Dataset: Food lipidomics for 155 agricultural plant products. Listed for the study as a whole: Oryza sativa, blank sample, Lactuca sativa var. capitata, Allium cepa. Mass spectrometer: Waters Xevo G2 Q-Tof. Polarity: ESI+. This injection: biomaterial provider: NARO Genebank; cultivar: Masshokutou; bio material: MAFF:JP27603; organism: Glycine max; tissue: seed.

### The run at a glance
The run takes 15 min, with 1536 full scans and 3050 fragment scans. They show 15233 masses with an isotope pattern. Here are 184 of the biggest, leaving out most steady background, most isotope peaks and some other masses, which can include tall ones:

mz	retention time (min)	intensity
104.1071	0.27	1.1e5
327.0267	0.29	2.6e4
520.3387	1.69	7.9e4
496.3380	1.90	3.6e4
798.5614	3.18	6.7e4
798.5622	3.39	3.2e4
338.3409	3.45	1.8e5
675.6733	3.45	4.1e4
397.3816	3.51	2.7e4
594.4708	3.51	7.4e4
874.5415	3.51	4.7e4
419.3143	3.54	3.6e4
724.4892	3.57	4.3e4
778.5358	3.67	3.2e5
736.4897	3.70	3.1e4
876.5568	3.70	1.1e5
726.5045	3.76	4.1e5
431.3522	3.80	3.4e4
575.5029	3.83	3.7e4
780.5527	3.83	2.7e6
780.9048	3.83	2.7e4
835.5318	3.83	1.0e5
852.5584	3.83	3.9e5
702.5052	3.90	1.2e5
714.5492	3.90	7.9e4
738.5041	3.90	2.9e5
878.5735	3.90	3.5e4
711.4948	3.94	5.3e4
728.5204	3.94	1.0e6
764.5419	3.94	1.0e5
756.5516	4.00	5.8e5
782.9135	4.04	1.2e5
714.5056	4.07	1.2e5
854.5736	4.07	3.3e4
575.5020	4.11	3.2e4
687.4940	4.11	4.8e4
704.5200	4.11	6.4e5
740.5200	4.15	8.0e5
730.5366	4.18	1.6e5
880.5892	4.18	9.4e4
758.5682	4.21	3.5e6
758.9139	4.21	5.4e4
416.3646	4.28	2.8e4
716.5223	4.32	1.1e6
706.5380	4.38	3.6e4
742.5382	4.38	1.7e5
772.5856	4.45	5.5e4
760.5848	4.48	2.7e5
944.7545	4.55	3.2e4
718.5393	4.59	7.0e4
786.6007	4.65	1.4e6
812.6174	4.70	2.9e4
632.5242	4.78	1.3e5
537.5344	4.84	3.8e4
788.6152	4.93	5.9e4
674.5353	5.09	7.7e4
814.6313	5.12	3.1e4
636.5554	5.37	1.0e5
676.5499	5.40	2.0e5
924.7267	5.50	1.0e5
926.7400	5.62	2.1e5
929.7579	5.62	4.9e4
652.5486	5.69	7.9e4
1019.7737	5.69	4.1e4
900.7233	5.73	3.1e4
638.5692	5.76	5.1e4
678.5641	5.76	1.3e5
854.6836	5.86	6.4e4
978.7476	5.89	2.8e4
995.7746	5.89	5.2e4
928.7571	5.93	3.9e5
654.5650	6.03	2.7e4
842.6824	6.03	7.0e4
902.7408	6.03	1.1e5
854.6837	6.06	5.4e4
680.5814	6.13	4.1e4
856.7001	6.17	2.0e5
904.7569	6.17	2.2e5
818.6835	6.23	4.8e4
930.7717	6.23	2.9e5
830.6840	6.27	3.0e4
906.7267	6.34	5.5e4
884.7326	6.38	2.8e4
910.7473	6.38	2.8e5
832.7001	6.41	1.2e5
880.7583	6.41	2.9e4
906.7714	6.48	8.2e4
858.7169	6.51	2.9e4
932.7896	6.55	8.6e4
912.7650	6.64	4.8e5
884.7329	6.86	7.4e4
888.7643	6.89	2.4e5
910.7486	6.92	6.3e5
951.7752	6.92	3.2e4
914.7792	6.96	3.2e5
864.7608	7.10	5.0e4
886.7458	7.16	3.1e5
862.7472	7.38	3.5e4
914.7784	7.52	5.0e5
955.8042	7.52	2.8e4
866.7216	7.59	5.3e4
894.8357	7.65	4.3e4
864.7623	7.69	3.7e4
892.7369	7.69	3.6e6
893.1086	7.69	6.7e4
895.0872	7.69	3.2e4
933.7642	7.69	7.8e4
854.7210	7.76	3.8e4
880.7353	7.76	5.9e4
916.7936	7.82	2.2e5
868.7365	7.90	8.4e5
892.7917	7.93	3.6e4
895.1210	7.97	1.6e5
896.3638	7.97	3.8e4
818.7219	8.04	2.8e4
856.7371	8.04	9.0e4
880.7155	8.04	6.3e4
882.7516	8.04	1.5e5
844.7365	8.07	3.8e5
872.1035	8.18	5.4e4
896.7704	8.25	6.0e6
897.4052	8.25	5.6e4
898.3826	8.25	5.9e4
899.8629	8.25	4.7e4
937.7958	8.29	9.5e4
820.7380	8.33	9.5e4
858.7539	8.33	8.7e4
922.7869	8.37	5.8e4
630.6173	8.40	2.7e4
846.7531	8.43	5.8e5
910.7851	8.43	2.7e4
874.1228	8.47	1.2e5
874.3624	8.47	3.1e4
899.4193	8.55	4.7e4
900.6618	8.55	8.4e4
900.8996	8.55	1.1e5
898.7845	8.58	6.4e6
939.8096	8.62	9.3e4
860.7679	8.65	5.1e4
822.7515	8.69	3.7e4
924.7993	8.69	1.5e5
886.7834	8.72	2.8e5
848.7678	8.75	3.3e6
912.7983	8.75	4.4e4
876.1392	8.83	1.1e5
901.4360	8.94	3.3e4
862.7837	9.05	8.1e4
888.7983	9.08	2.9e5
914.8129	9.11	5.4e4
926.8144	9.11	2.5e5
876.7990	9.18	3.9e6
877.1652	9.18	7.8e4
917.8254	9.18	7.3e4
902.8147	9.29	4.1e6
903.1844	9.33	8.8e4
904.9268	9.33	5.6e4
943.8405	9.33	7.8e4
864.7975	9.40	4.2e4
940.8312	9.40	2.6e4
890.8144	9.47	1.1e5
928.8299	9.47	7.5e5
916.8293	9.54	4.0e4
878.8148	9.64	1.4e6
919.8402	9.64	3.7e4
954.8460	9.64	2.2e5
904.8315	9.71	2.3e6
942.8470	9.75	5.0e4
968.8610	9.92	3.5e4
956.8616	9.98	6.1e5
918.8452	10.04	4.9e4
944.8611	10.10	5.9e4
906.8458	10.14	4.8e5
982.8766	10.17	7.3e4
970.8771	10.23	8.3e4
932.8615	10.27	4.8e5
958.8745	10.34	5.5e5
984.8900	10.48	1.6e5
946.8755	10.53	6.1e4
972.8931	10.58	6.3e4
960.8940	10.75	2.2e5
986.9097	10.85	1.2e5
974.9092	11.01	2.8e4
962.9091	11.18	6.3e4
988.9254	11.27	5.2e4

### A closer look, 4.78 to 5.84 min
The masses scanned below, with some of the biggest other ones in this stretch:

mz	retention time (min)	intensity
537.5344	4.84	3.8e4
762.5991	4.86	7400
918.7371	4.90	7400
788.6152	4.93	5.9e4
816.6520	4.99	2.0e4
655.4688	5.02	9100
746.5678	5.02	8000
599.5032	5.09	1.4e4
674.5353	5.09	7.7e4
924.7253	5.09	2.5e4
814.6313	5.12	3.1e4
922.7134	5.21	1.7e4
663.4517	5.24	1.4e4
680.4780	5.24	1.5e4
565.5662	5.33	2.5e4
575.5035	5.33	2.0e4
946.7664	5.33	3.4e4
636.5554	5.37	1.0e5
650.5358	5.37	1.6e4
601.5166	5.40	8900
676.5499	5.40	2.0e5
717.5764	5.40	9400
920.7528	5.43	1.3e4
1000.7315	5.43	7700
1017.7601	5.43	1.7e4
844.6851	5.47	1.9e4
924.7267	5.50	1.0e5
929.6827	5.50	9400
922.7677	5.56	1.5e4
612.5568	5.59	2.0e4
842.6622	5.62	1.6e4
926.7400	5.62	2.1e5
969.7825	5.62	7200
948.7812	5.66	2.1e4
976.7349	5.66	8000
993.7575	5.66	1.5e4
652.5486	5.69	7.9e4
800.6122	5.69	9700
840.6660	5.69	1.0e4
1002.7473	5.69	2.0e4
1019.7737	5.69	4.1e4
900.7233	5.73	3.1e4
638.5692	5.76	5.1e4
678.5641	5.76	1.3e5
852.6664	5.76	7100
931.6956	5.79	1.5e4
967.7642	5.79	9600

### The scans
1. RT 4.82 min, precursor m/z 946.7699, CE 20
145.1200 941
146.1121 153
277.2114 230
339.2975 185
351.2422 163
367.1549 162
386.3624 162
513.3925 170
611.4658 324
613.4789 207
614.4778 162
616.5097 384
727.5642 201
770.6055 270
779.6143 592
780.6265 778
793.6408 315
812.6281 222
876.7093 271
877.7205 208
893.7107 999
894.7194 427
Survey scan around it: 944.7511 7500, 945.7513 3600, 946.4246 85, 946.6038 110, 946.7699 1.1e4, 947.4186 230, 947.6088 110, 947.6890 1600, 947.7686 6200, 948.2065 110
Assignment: The ion is C57H104NO9+. A better scan would help confirm this.

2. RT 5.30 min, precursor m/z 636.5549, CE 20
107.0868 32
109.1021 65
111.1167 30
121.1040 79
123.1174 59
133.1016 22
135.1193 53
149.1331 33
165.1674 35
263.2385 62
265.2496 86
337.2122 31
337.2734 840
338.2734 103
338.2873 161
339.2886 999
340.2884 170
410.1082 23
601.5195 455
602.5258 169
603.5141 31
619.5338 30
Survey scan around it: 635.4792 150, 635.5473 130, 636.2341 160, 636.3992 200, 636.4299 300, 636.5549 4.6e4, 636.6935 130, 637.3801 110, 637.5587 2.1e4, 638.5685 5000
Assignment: The fragments point to diacylglycerol: DG 18:1_18:2, C39H70O5, [M+NH4]+.
Annotated peaks:
  601.5195 C39H69O4+ loss of H2O + NH3
  339.2886 C21H39O3+
  337.2734 C21H37O3+
  263.2385 C18H31O+
  123.1174 C9H15+
  109.1021 C8H13+

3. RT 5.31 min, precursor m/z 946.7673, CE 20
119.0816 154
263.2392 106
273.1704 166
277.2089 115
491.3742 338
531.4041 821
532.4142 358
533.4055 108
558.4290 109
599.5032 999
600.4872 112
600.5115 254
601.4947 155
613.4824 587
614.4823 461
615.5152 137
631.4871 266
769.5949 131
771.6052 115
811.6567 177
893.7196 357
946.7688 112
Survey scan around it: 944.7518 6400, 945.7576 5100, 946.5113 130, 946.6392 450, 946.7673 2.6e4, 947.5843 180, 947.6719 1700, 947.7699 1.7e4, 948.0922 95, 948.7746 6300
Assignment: Tentative: TG 54:5;O3 (C57H100O9, [M+NH4]+). (triacylglycerol).
Annotated peaks:
  946.7688 C57H104NO9+ (precursor)
  613.4824 C39H65O5+
  600.5115 C39H68O4+•
  599.5032 C39H67O4+
  533.4055 C29H57O8+
  532.4142 C33H56O5+•
  531.4041 C33H55O5+
  491.3742 C30H51O5+

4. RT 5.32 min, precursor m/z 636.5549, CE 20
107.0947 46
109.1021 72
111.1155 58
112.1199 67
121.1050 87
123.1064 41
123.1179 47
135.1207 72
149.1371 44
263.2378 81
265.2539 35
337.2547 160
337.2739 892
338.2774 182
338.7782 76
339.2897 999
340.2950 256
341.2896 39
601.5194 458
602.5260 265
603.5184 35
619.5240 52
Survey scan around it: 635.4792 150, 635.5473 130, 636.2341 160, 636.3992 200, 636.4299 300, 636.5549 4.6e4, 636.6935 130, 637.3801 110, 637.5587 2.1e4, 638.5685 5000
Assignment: Lipid: DG 18:1_18:2 (C39H70O5, [M+NH4]+). Chain lengths come from the fragments; sn-positions and double-bond positions are open.
Annotated peaks:
  602.5260 C39H70O4+•
  601.5194 C39H69O4+ loss of H2O + NH3
  339.2897 C21H39O3+
  337.2739 C21H37O3+
  263.2378 C18H31O+
  109.1021 C8H13+

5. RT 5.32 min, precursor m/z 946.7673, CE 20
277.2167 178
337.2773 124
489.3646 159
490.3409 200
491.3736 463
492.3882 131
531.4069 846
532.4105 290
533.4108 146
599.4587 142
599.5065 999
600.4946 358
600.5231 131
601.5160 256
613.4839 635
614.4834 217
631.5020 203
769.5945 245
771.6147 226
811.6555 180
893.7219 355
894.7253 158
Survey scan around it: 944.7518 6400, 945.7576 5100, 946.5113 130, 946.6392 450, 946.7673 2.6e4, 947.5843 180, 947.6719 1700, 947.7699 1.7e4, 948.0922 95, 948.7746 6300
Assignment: The ion is C57H104NO9+.
Annotated peaks:
  893.7219 C57H97O7+ loss of 2 H2O + NH3
  811.6555 C47H89NO9+•
  771.6147 C48H83O7+
  613.4839 C39H65O5+
  601.5160 C39H69O4+
  600.5231 C35H70NO6+
  599.5065 C39H67O4+
  531.4069 C33H55O5+
  492.3882 C26H54NO7+
  491.3736 C30H51O5+
  337.2773 C24H35N+•
  277.2167 C18H29O2+

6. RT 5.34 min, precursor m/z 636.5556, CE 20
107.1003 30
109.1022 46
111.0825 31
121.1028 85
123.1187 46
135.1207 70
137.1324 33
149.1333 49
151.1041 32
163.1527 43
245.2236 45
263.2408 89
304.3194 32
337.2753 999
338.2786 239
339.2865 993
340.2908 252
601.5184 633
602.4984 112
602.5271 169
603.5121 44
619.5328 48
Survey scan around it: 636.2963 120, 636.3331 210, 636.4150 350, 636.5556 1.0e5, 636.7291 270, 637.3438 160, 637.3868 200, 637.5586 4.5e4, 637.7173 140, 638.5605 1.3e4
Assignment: DG 18:1_18:2, C39H70O5, [M+NH4]+; diacylglycerol by its class-specific fragments. Chain lengths come from the fragments; sn-positions and double-bond positions are open.
Annotated peaks:
  619.5328 C39H71O5+ loss of NH3
  602.5271 C39H70O4+•
  601.5184 C39H69O4+ loss of H2O + NH3
  337.2753 C21H37O3+
  149.1333 C11H17+

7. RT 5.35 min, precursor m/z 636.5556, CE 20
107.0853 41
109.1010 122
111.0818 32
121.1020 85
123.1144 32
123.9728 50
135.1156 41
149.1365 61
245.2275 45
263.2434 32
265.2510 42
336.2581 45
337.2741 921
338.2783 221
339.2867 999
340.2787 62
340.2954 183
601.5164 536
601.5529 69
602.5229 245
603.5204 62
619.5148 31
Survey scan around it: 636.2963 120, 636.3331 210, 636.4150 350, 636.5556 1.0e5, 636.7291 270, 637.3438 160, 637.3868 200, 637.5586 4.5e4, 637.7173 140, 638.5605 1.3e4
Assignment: The fragments point to diacylglycerol: DG 18:1_18:2, C39H70O5, [M+NH4]+.
Annotated peaks:
  601.5164 C39H69O4+ loss of H2O + NH3
  337.2741 C21H37O3+
  245.2275 C18H29+
  121.1020 C9H13+
  109.1010 C8H13+
  107.0853 C8H11+

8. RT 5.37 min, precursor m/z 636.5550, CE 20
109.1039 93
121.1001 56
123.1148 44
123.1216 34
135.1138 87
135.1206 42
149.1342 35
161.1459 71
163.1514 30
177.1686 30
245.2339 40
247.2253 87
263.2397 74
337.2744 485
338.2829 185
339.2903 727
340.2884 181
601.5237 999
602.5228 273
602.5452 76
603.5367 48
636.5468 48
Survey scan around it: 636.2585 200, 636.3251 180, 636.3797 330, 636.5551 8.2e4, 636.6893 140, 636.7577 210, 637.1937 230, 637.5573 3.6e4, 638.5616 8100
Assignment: [M+NH4]+ of DG 18:1_18:2, C39H70O5 (rule-based lipid annotation). Double-bond positions are not determined.
Annotated peaks:
  339.2903 C21H39O3+
  338.2829 C24H36N+
  337.2744 C21H37O3+

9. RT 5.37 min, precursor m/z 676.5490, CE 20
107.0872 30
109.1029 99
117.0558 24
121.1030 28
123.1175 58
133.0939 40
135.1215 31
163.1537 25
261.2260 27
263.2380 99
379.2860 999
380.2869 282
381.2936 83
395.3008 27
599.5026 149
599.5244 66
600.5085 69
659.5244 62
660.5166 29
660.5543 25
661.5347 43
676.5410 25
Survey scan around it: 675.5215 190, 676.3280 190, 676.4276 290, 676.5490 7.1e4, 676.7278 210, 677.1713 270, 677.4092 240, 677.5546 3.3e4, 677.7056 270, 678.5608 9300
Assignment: Best ion formula, uncertain: C41H74NO6+.
Annotated peaks:
  659.5244 C41H71O6+ loss of NH3
  599.5244 C36H71O6+ loss of C5H3N
  599.5026 C39H67O4+ loss of C2H7NO2
  379.2860 C23H39O4+
  263.2380 C18H31O+
  123.1175 C9H15+

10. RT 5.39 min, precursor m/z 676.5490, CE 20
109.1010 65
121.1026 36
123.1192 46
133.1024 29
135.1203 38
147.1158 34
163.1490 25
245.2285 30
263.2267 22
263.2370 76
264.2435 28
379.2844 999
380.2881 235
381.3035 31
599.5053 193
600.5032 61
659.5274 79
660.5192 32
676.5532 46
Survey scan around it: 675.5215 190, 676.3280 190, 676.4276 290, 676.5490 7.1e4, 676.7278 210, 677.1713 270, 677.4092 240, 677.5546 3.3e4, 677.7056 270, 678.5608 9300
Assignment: Best ion formula, uncertain: C41H74NO6+.
Annotated peaks:
  676.5532 C41H74NO6+ (precursor)
  659.5274 C41H71O6+ loss of NH3
  599.5053 C39H67O4+ loss of C2H7NO2
  379.2844 C23H39O4+
  263.2370 C18H31O+
  109.1010 C8H13+

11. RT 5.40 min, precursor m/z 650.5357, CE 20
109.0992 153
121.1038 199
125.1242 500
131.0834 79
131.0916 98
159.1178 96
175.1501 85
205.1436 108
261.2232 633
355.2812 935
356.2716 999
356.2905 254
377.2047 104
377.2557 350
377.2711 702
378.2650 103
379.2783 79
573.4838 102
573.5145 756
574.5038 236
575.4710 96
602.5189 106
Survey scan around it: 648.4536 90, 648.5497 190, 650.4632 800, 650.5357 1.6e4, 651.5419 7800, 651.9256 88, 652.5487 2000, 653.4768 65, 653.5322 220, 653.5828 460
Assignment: Best ion formula, uncertain: C39H72NO6+. A better scan would help confirm this.

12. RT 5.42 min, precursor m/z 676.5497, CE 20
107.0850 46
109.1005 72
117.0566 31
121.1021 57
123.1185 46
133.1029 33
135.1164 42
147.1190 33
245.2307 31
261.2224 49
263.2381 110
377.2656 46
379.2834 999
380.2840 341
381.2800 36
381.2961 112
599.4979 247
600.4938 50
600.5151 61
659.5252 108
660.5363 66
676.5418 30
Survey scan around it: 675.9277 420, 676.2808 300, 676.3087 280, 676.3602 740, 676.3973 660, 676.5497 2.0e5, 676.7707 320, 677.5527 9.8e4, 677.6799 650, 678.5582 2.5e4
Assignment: Best ion formula, uncertain: C41H74NO6+.
Annotated peaks:
  659.5252 C41H71O6+ loss of NH3
  379.2834 C23H39O4+
  263.2381 C18H31O+
  261.2224 C18H29O+
  135.1164 C10H15+
  121.1021 C9H13+
  109.1005 C8H13+
  107.0850 C8H11+

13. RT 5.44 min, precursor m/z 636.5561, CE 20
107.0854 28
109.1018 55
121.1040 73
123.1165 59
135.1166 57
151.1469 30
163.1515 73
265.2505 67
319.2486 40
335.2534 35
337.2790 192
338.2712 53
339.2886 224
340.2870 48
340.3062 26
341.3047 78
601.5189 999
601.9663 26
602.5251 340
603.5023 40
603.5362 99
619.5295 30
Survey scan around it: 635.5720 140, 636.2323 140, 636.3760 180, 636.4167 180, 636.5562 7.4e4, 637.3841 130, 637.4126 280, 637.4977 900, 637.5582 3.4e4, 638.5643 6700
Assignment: C39H74NO5+; most likely C39H70O5 as [M+NH4]+. No structure assigned. Class: Glycerolipids.
Annotated peaks:
  601.5189 C39H69O4+ loss of H2O + NH3
  341.3047 C21H41O3+
  339.2886 C21H39O3+
  319.2486 C17H35O5+
  135.1166 C10H15+
  123.1165 C9H15+
  109.1018 C8H13+

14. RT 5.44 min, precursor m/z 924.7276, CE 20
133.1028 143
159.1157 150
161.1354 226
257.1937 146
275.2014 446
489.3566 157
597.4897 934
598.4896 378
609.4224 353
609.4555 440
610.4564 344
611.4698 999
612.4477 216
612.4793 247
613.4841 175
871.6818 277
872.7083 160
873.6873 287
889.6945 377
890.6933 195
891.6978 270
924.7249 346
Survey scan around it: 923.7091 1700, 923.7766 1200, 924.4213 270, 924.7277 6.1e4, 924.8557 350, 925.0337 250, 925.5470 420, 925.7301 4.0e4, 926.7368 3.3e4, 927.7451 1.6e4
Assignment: The ion is C57H98NO8+. Class: Glycerolipids.
Annotated peaks:
  924.7249 C57H98NO8+ (precursor)
  891.6978 C56H93NO7+•
  889.6945 C57H93O7+ loss of H2O + NH3
  873.6873 C56H91NO6+•
  871.6818 C57H91O6+ loss of 2 H2O + NH3
  613.4841 C39H65O5+
  612.4477 C34H62NO8+
  611.4698 C39H63O5+
  610.4564 C39H62O5+•
  609.4224 C34H59NO8+•
  597.4897 C39H65O4+
  489.3566 C30H49O5+
  275.2014 C18H27O2+

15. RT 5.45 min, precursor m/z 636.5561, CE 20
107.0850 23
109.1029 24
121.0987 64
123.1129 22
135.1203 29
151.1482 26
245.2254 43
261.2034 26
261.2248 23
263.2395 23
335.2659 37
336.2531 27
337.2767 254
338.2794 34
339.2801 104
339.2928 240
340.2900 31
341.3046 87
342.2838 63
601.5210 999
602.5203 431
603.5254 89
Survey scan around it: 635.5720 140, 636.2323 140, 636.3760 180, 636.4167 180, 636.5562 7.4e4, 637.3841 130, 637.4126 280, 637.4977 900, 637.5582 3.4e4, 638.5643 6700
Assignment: The ion is C39H74NO5+. Class: Glycerolipids.
Annotated peaks:
  601.5210 C39H69O4+ loss of H2O + NH3
  341.3046 C21H41O3+
  339.2928 C24H37N+•
  337.2767 C24H35N+•
  245.2254 C18H29+

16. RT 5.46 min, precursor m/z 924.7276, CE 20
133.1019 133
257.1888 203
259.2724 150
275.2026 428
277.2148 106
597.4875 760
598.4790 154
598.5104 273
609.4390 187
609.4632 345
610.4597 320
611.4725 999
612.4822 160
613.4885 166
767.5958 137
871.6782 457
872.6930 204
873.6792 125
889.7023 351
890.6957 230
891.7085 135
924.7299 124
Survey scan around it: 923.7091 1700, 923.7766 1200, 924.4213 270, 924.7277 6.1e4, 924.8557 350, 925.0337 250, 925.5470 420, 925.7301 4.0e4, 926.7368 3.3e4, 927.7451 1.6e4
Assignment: The ion is C57H98NO8+.
Annotated peaks:
  924.7299 C57H98NO8+ (precursor)
  890.6957 C57H94O7+•
  873.6792 C56H91NO6+•
  872.6930 C53H94NO8+ loss of C4H4
  871.6782 C57H91O6+ loss of 2 H2O + NH3
  612.4822 C35H66NO7+
  611.4725 C35H65NO7+•
  610.4597 C39H62O5+•
  609.4632 C35H63NO7+•
  598.5104 C43H66O+•
  597.4875 C39H65O4+
  277.2148 C18H29O2+
  257.1888 C18H25O+
  133.1019 C10H13+

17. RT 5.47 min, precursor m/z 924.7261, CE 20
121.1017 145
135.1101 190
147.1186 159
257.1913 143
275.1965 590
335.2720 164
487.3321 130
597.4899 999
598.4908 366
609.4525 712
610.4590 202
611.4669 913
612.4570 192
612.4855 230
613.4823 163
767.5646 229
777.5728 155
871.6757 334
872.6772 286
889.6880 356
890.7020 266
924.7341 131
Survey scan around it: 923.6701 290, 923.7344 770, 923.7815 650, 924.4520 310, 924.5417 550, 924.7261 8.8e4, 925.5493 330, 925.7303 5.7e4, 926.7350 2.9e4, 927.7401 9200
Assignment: The ion is C57H98NO8+. Class: Glycerolipids.
Annotated peaks:
  924.7341 C57H98NO8+ (precursor)
  890.7020 C57H94O7+•
  889.6880 C57H93O7+ loss of H2O + NH3
  872.6772 C56H90NO6+
  613.4823 C39H65O5+
  612.4855 C35H66NO7+
  612.4570 C35H64O8+•
  611.4669 C39H63O5+
  610.4590 C39H62O5+•
  609.4525 C39H61O5+
  597.4899 C39H65O4+
  487.3321 C29H45NO5+•
  335.2720 C25H35+
  257.1913 C18H25O+
  121.1017 C9H13+

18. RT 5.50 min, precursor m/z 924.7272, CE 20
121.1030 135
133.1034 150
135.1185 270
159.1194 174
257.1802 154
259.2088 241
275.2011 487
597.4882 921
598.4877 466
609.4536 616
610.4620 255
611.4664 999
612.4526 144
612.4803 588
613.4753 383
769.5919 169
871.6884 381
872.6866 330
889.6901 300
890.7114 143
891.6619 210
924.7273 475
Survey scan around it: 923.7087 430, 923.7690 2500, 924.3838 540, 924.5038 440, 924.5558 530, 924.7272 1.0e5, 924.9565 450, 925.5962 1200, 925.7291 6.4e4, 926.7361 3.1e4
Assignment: The ion is C57H98NO8+. Class: Glycerolipids.
Annotated peaks:
  924.7273 C57H98NO8+ (precursor)
  889.6901 C57H93O7+ loss of H2O + NH3
  872.6866 C57H92O6+•
  871.6884 C53H93NO8+•
  612.4803 C35H66NO7+
  611.4664 C39H63O5+
  610.4620 C39H62O5+•
  609.4536 C39H61O5+
  597.4882 C39H65O4+
  275.2011 C18H27O2+

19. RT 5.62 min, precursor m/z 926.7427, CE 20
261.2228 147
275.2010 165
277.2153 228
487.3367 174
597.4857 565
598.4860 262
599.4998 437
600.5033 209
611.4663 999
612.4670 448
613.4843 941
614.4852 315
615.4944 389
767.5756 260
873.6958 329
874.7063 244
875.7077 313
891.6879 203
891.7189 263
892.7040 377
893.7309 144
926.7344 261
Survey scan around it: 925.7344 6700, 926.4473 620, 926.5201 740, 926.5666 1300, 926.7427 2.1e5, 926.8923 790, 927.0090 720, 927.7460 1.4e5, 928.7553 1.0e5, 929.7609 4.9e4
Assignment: The ion is C57H100NO8+. Class: Glycerolipids.
Annotated peaks:
  926.7344 C57H100NO8+ (precursor)
  892.7040 C56H94NO7+
  874.7063 C57H94O6+•
  873.6958 C57H93O6+ loss of 2 H2O + NH3
  613.4843 C39H65O5+
  611.4663 C39H63O5+
  598.4860 C38H64NO4+
  597.4857 C39H65O4+
  487.3367 C37H43+
  277.2153 C18H29O2+
  275.2010 C18H27O2+
  261.2228 C18H29O+

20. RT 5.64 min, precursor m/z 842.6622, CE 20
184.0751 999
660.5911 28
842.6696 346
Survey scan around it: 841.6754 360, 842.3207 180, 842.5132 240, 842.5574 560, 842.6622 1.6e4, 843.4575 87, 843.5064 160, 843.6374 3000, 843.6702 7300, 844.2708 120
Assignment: C48H93NO8P+; most likely C48H92NO8P as [M+H]+. No structure assigned. Class: Glycerophospholipids.
Annotated peaks:
  842.6696 C48H93NO8P+ (precursor)
  184.0751 C12H10NO+

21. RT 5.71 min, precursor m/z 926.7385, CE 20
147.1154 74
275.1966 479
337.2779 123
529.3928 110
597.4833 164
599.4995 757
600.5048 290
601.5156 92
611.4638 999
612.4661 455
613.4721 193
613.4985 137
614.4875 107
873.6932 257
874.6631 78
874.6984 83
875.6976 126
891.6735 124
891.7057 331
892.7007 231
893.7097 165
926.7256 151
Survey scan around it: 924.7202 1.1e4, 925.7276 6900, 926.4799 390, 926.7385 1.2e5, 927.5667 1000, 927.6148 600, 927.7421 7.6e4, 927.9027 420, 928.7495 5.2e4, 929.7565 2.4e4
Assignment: Best ion formula, uncertain: C57H100NO8+. Class: Glycerolipids. A better scan would help confirm this.
Annotated peaks:
  893.7097 C56H95NO7+•
  892.7007 C56H94NO7+
  891.7057 C57H95O7+ loss of H2O + NH3
  875.6976 C56H93NO6+•
  873.6932 C57H93O6+ loss of 2 H2O + NH3
  614.4875 C39H66O5+•
  611.4638 C39H63O5+
  601.5156 C39H69O4+
  337.2779 C24H35N+•

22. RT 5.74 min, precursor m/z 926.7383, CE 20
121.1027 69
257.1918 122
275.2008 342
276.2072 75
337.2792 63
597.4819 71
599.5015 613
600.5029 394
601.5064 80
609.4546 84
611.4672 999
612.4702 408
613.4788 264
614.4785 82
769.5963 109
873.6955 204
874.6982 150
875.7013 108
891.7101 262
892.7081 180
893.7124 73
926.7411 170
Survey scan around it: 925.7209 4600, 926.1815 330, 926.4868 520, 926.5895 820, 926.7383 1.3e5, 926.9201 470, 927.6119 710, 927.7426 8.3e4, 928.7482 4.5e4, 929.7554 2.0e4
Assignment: Best ion formula, uncertain: C57H100NO8+.
Annotated peaks:
  926.7411 C57H100NO8+ (precursor)
  891.7101 C57H95O7+ loss of H2O + NH3
  875.7013 C56H93NO6+•
  873.6955 C57H93O6+ loss of 2 H2O + NH3
  769.5963 C48H81O7+
  614.4785 C38H64NO5+
  611.4672 C39H63O5+
  609.4546 C39H61O5+
  599.5015 C39H67O4+
  275.2008 C18H27O2+

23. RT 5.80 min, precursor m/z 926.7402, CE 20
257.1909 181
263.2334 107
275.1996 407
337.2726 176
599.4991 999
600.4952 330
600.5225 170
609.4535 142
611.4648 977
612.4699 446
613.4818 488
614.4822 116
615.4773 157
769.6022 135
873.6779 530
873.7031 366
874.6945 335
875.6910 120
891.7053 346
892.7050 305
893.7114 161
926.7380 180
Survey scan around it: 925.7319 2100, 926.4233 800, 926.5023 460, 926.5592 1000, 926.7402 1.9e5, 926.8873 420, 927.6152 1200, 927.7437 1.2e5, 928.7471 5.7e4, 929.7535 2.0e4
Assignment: The ion is C57H100NO8+.
Annotated peaks:
  926.7380 C57H100NO8+ (precursor)
  893.7114 C56H95NO7+•
  892.7050 C56H94NO7+
  891.7053 C57H95O7+ loss of H2O + NH3
  874.6945 C56H92NO6+
  873.7031 C53H95NO8+•
  769.6022 C48H81O7+
  613.4818 C39H65O5+
  611.4648 C39H63O5+
  609.4535 C39H61O5+
  600.5225 C35H70NO6+
  337.2726 C21H37O3+
  275.1996 C18H27O2+
  257.1909 C18H25O+

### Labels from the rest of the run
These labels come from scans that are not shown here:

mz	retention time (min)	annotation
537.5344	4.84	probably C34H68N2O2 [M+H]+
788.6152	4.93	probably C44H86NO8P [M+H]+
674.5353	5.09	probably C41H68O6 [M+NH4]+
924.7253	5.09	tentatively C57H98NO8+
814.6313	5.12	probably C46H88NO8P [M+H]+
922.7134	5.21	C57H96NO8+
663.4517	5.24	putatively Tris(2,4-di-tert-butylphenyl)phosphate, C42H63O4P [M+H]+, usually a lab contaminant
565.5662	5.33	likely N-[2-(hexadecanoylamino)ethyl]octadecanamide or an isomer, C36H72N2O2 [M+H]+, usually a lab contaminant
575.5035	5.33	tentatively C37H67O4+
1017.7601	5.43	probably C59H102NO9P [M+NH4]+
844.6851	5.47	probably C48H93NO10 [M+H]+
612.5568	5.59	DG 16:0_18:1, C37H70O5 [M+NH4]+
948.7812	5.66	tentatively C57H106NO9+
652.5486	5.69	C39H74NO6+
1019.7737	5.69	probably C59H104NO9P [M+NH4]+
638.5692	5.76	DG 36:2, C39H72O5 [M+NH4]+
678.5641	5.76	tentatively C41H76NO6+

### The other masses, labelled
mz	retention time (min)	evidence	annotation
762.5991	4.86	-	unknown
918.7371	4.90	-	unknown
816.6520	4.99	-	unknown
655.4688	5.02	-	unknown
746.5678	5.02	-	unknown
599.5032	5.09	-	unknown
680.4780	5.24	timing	probably [M+NH4]+ of the molecule that gives 663.4517 (putatively Tris(2,4-di-tert-butylphenyl)phosphate), usually a lab contaminant
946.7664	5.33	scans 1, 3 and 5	tentatively TG 54:5;O3 or an isomer, C57H100O9 [M+NH4]+
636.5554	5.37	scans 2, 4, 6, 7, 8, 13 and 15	DG 18:1_18:2, C39H70O5 [M+NH4]+
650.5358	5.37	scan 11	tentatively C39H72NO6+
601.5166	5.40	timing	probably [M+H-H2O]+ of the molecule that gives 636.5554 (DG 18:1_18:2)
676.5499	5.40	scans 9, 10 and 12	tentatively C41H74NO6+
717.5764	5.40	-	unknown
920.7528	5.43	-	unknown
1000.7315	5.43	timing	probably [M+H]+ of the molecule that gives 1017.7601 (C59H102NO9P)
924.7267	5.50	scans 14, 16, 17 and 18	C57H98NO8+
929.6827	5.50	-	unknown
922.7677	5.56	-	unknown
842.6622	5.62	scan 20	probably C48H92NO8P [M+H]+
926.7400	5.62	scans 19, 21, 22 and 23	C57H100NO8+
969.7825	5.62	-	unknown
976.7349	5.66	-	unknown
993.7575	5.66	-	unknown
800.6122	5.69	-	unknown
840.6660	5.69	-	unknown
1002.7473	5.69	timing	probably [M+H]+ of the molecule that gives 1019.7737 (C59H104NO9P)
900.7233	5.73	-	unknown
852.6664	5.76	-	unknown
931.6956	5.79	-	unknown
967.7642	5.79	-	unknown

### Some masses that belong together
- At 5.24 min, 2 masses probably come from one molecule, putatively Tris(2,4-di-tert-butylphenyl)phosphate (C42H63O4P), usually a lab contaminant: 663.4517 [M+H]+ and 680.4780 [M+NH4]+.
- At 5.37 min, 2 masses probably come from one molecule, DG 18:1_18:2 (C39H70O5): 636.5554 [M+NH4]+ and 601.5166 [M+H-H2O]+.
- At 5.43 min, 2 masses probably come from one molecule, C59H102NO9P: 1017.7601 [M+NH4]+ and 1000.7315 [M+H]+.
- At 5.69 min, 2 masses probably come from one molecule, C59H104NO9P: 1019.7737 [M+NH4]+ and 1002.7473 [M+H]+.